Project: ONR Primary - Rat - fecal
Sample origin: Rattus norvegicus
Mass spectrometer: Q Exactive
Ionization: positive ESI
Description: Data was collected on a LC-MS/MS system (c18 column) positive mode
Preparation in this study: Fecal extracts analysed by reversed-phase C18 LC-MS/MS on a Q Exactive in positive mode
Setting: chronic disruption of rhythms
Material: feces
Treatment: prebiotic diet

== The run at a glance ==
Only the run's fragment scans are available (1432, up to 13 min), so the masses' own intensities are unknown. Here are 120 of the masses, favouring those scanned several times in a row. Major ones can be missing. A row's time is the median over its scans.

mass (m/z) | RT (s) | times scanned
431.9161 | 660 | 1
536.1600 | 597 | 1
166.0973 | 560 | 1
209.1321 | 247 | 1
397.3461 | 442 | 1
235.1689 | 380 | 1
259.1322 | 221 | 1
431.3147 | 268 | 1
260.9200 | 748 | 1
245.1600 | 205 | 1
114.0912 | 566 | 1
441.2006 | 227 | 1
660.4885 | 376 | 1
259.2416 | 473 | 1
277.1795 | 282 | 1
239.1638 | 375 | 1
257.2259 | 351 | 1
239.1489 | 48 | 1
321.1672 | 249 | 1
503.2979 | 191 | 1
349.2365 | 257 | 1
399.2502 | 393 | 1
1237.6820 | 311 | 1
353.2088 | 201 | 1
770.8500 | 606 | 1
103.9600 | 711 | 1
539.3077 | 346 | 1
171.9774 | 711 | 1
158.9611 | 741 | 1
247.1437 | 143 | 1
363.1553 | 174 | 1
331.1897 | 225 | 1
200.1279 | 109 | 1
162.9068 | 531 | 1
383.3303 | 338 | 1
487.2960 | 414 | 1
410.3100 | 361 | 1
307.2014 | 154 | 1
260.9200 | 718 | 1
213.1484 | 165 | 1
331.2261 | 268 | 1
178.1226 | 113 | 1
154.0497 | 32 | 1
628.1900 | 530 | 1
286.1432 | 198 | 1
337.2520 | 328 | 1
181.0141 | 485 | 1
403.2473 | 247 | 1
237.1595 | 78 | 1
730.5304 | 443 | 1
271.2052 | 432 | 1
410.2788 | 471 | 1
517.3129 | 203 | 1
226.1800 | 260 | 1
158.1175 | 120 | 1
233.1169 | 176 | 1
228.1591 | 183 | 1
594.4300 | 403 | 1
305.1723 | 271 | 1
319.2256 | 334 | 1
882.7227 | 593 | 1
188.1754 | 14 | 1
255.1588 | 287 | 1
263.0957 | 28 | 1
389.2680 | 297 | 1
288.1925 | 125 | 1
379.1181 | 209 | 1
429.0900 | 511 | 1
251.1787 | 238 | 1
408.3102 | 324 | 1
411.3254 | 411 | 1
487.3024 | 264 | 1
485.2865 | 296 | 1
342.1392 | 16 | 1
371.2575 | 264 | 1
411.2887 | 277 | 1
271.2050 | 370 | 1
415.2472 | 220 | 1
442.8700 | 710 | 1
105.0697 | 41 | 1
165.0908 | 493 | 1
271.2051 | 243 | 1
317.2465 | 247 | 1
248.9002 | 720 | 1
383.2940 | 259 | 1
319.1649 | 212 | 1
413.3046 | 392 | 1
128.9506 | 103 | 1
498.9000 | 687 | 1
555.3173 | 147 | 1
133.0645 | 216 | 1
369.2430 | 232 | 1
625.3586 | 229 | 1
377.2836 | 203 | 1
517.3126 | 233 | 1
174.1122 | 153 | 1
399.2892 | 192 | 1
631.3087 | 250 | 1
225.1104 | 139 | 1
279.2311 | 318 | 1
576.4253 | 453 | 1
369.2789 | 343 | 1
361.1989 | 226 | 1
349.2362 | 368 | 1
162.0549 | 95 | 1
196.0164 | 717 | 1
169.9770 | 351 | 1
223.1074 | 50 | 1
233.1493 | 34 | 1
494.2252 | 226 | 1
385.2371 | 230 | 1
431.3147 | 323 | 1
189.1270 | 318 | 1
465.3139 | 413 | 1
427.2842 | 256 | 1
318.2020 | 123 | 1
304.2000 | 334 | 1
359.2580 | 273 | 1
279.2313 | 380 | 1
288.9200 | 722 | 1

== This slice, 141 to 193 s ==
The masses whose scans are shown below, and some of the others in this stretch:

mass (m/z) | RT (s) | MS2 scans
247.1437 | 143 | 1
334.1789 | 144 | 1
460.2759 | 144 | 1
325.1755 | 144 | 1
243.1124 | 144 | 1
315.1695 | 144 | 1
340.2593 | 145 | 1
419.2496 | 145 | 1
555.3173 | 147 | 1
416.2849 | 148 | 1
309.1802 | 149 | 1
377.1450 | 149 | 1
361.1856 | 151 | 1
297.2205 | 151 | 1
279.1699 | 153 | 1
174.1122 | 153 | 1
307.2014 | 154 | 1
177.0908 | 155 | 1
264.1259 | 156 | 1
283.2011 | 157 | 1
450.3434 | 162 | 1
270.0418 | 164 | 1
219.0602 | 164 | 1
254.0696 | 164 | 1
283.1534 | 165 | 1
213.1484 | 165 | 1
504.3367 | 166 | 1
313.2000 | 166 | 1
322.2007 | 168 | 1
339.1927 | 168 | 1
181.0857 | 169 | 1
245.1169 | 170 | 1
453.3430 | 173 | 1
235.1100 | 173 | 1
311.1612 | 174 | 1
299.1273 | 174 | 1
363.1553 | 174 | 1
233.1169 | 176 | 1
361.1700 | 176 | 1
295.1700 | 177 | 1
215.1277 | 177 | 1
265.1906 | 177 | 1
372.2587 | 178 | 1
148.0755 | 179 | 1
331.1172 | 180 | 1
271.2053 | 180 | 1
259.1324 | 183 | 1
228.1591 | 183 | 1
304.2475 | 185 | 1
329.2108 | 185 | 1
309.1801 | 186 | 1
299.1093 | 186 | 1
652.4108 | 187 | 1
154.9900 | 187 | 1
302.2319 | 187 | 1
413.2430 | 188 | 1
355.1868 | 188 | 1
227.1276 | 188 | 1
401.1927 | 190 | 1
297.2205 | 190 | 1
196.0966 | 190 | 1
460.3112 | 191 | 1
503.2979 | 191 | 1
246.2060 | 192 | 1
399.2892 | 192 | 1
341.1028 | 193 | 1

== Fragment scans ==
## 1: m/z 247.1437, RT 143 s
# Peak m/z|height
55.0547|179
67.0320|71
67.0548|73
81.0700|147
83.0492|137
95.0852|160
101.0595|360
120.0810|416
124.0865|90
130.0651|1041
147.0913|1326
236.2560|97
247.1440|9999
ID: Ion formula C14H19N2O2+; adduct and structure open.

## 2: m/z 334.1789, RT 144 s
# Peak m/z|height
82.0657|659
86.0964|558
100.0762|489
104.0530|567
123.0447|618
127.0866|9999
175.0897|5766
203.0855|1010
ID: Likely formula C14H27N3O4S ([M+H]+, ion C14H28N3O4S+).

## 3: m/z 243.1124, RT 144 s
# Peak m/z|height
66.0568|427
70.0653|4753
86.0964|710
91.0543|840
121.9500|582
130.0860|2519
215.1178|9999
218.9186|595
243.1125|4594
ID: Ion formula C14H15N2O2+; adduct and structure open.
Possible structures (probability):
- O=C1NC(=Cc2ccccc2)C(=O)N2CCCC12 as [M+H]+ 0.27
- cyclo(tyrosyl-prolyl), O=C1NC(Cc2ccc(O)cc2)C(=O)N2CCCC12 as [M+H-H2O]+ 0.23
- other 0.50

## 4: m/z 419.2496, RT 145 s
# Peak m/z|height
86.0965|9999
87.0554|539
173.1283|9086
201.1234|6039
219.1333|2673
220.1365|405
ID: Likely formula C18H34N4O7 ([M+H]+, ion C18H35N4O7+).

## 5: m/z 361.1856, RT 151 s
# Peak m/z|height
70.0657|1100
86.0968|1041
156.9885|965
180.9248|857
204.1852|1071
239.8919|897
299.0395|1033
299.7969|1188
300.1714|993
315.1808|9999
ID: Mass differences fit CH2O2 to 315.1808. Small ions: 86.0968 C5H12N+, 70.0657 C4H8N+.

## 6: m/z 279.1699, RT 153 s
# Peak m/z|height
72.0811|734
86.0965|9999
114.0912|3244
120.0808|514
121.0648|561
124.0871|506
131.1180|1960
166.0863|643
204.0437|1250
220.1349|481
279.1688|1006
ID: Likely formula C15H22N2O3 ([M+H]+, ion C15H23N2O3+). Likely class: Carboxylic acids and derivatives.
Possible structures for C15H22N2O3 [M+H]+ (probability):
- H-Ile-Phe, CCC(C)C(N)C(=O)NC(Cc1ccccc1)C(=O)O 0.16
- H-Leu-Phe-OH, CC(C)CC(N)C(=O)NC(Cc1ccccc1)C(=O)O 0.12
- other 0.72

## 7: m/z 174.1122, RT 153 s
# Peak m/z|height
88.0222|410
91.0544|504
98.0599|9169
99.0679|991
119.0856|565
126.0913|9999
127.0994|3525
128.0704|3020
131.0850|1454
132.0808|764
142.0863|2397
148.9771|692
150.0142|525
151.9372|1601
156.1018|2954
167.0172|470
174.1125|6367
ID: Likely formula C8H15NO3 ([M+H]+, ion C8H16NO3+).

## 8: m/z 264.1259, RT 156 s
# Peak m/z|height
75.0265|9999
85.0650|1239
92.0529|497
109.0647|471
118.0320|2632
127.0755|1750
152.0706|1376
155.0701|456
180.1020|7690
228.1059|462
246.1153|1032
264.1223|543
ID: Likely formula C11H21NO4S ([M+H]+, ion C11H22NO4S+).

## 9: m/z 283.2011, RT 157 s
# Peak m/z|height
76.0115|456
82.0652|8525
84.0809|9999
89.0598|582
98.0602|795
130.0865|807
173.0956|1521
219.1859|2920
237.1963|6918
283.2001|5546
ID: Ion formula C15H27N2O3+; adduct and structure open. Likely class: Carboxylic acids and derivatives.

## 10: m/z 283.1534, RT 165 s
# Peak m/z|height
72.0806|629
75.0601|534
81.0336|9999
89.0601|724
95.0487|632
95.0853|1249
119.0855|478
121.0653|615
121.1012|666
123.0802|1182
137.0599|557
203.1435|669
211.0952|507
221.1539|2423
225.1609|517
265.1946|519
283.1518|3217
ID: Likely formula C15H22O5 ([M+H]+, ion C15H23O5+). Likely class: Fatty Acyls.
Possible structures for C15H22O5 [M+H]+ (probability):
- artemisinin, CC1CCC2C(C)C(=O)OC3OC4(C)CCC1C32OO4 0.41
- CC(C)CC1OC2OC(C)OC2C1OCc1ccoc1 0.04
- other 0.55

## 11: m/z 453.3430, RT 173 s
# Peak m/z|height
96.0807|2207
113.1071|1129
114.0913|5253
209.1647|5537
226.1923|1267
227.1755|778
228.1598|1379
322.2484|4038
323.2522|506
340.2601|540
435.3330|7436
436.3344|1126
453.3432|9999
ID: Ion formula C24H45N4O4+; adduct and structure open. Likely class: Lactams.

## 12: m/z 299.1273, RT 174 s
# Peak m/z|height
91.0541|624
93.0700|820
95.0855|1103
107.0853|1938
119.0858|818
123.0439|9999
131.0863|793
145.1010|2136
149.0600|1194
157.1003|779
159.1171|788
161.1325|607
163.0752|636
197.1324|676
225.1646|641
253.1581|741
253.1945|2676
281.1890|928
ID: Ion formula C18H19O4+; adduct and structure open.
Possible structures for C18H18O4 [M+H]+ (probability):
- Oc1ccc(O)c(C=CCCC=Cc2cc(O)ccc2O)c1 0.05
- CC(CC1=CC(=O)C(=O)C=C1)C(C)CC1=CC(=O)C(=O)C=C1 0.05
- Oc1ccc(C23CCCC(C2)c2ccc(O)cc2O3)c(O)c1 0.04
- other 0.86

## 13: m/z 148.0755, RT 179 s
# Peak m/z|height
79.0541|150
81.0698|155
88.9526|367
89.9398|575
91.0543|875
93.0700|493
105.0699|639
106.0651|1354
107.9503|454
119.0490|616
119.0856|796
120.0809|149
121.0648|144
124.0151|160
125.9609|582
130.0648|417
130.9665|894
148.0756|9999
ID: Ion formula C9H10NO+; adduct and structure open.
Possible structures for C9H9NO [M+H]+ (probability):
- O=C1CCc2ccccc2N1 0.38
- 2,3-dihydro-1H-quinolin-4-one, O=C1CCNc2ccccc21 0.05
- other 0.57

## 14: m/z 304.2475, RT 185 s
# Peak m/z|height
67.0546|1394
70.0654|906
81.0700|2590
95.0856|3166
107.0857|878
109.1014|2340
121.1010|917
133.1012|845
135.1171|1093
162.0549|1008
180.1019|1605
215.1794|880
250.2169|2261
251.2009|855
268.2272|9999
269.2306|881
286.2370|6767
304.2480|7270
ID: Likely formula C16H33NO4 ([M+H]+, ion C16H34NO4+).

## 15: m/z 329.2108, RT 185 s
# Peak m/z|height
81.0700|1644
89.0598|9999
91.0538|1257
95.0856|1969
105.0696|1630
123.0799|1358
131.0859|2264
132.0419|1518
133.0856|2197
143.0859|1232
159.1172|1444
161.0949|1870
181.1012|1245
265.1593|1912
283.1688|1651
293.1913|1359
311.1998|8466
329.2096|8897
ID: Likely formula C21H28O3 ([M+H]+, ion C21H29O3+).
Possible structures for C21H28O3 [M+H]+ (probability):
- C#CC1(O)CCC2C3C(O)C=C4CC(=O)CCC4(C)C3CCC21C 0.19
- C#CC1(O)CCC2C3CC(O)C4=CC(=O)CCC4(C)C3CCC21C 0.11
- C#CC1(O)CCC2C3CC(O)C4=CC(=O)CCC4C3CCC21CC 0.05
- Segesterone, C=C1CC2C3CCC4=CC(=O)CCC4C3CCC2(C)C1(O)C(C)=O 0.05
- C#CC1CC2CC(=O)C3C4CCC(=O)C4(C)CCC3C2(C)CC1O 0.04
- other 0.56

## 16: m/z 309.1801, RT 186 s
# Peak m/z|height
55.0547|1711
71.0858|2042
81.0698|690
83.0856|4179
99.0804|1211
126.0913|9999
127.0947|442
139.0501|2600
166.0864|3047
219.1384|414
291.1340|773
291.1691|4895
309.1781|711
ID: Tentative composition C16H25N2O4+. The call may need more than this one scan.

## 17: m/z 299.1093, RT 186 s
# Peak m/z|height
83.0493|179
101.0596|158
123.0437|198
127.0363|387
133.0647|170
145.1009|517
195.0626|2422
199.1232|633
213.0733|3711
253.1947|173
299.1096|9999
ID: Tentatively 3R-[3R-(3R-Hydroxybutyryloxy)-butyryloxy)buteric acid, CC(O)CC(=O)OC(C)CC(=O)OC(C)CC(=O)O (C12H20O7, [M+Na]+).
Possible structures for C12H20O7 [M+Na]+ (probability):
- 3R-[3R-(3R-Hydroxybutyryloxy)-butyryloxy)buteric acid, CC(O)CC(=O)OC(C)CC(=O)OC(C)CC(=O)O 0.55
- 2-[3-(4-hydroxybutanoyloxy)butanoyloxy]butanoic acid, CCC(OC(=O)CC(C)OC(=O)CCCO)C(=O)O 0.03
- other 0.42

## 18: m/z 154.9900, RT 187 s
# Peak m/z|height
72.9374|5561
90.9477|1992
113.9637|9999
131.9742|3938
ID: Reads as inorganic or metal-containing ion.

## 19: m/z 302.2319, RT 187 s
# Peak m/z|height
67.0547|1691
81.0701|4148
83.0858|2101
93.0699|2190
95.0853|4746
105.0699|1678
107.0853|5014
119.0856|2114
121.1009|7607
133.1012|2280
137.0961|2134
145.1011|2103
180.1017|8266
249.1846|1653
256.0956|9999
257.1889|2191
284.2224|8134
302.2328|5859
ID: Tentative composition C16H32NO4+.

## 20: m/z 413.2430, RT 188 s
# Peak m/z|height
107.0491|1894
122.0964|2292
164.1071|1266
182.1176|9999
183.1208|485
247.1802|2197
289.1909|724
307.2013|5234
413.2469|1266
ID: Tentative composition C24H33N2O4+.

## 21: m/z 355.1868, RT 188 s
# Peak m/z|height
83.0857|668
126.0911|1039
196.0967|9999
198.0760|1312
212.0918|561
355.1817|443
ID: Candidate ion formulas, none certain: C17H27N2O6+ 0.22. Small ions: 126.0911 C7H12NO+, 83.0857 C6H11+.

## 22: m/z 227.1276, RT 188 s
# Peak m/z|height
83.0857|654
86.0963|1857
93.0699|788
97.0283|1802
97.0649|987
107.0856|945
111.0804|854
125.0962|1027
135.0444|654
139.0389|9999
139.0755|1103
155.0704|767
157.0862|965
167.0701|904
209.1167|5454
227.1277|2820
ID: The ion is best explained as C12H19O4+.

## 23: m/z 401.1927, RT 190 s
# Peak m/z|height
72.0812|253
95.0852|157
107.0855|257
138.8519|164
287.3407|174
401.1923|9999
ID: Tentative composition C21H30NaO6+.

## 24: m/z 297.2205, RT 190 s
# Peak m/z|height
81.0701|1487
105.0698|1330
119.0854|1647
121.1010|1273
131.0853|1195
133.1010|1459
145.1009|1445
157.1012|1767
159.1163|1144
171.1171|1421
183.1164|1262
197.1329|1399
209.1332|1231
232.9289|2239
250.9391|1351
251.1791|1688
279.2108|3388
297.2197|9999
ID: Ion formula C21H29O+; adduct and structure open. This ion alone may not settle the call.

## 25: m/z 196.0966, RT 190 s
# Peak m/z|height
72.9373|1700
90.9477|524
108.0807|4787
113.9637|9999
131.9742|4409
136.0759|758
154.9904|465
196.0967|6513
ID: Ion formula C10H14NO3+; adduct and structure open. A better scan would help confirm this. Much of the strong signal is not assigned to this ion.

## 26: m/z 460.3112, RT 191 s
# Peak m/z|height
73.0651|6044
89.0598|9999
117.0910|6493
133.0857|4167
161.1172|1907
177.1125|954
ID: Likely PEG-10EO, CCOCCOCCOCCOCCOCCOCCOCCOCCOCCO (C20H42O10, [M+NH4]+).
Possible structures for C20H42O10 [M+NH4]+ (probability):
- PEG-10EO, CCOCCOCCOCCOCCOCCOCCOCCOCCOCCO 0.74
- other 0.26

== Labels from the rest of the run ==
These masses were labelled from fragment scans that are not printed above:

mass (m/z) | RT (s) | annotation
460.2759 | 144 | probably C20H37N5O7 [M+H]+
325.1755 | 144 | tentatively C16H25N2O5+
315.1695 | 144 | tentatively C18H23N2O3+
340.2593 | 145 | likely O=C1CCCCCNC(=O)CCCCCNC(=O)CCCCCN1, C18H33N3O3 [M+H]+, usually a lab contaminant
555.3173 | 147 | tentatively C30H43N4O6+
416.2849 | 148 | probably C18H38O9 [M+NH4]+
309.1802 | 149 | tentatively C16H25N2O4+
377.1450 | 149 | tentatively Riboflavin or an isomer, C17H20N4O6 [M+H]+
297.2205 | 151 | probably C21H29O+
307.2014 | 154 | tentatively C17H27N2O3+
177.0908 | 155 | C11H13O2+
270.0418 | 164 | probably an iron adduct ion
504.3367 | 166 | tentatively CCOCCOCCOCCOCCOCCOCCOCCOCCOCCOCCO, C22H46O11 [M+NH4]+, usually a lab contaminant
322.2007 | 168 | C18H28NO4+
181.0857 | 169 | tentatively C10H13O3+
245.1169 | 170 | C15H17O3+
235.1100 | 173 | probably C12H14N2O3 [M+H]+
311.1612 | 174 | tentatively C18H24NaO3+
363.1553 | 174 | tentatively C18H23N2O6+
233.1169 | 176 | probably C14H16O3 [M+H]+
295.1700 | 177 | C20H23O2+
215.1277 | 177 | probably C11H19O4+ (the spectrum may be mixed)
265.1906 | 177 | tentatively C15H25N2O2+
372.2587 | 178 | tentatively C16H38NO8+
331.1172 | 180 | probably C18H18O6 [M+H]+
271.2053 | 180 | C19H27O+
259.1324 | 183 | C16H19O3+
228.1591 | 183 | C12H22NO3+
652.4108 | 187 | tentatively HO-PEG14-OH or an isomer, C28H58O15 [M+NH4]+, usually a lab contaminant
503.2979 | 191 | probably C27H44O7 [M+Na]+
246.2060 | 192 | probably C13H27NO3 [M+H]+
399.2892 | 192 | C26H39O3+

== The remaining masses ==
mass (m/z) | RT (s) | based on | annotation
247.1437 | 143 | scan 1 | C14H19N2O2+
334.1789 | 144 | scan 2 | probably C14H27N3O4S [M+H]+
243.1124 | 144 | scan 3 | C14H15N2O2+
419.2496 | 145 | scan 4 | probably C18H34N4O7 [M+H]+
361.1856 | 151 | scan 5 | unassigned
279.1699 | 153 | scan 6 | probably C15H22N2O3 [M+H]+
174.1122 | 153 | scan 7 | probably C8H15NO3 [M+H]+
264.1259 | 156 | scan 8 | probably C11H21NO4S [M+H]+
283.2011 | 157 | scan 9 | C15H27N2O3+
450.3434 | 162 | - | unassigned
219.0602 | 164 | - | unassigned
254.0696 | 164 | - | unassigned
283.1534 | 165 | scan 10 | probably C15H22O5 [M+H]+
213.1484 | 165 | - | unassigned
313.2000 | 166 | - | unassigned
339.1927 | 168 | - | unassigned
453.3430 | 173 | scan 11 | C24H45N4O4+
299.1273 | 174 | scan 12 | C18H19O4+
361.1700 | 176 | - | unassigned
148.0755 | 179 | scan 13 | C9H10NO+
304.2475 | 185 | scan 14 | probably C16H33NO4 [M+H]+
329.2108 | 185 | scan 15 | probably C21H28O3 [M+H]+
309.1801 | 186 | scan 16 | tentatively C16H25N2O4+
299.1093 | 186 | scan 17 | tentatively 3R-[3R-(3R-Hydroxybutyryloxy)-butyryloxy)buteric acid, C12H20O7 [M+Na]+
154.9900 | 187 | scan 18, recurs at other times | probably an inorganic or metal-containing ion (perhaps background, or a peak's tail)
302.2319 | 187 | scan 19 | tentatively C16H32NO4+
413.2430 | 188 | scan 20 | tentatively C24H33N2O4+
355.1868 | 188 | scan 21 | unassigned
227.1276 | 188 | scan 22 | C12H19O4+
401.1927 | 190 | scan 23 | tentatively C21H30NaO6+
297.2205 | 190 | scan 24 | probably C21H29O+
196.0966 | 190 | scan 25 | probably C10H14NO3+ (the spectrum may be mixed)
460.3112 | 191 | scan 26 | likely PEG-10EO, C20H42O10 [M+NH4]+, usually a lab contaminant
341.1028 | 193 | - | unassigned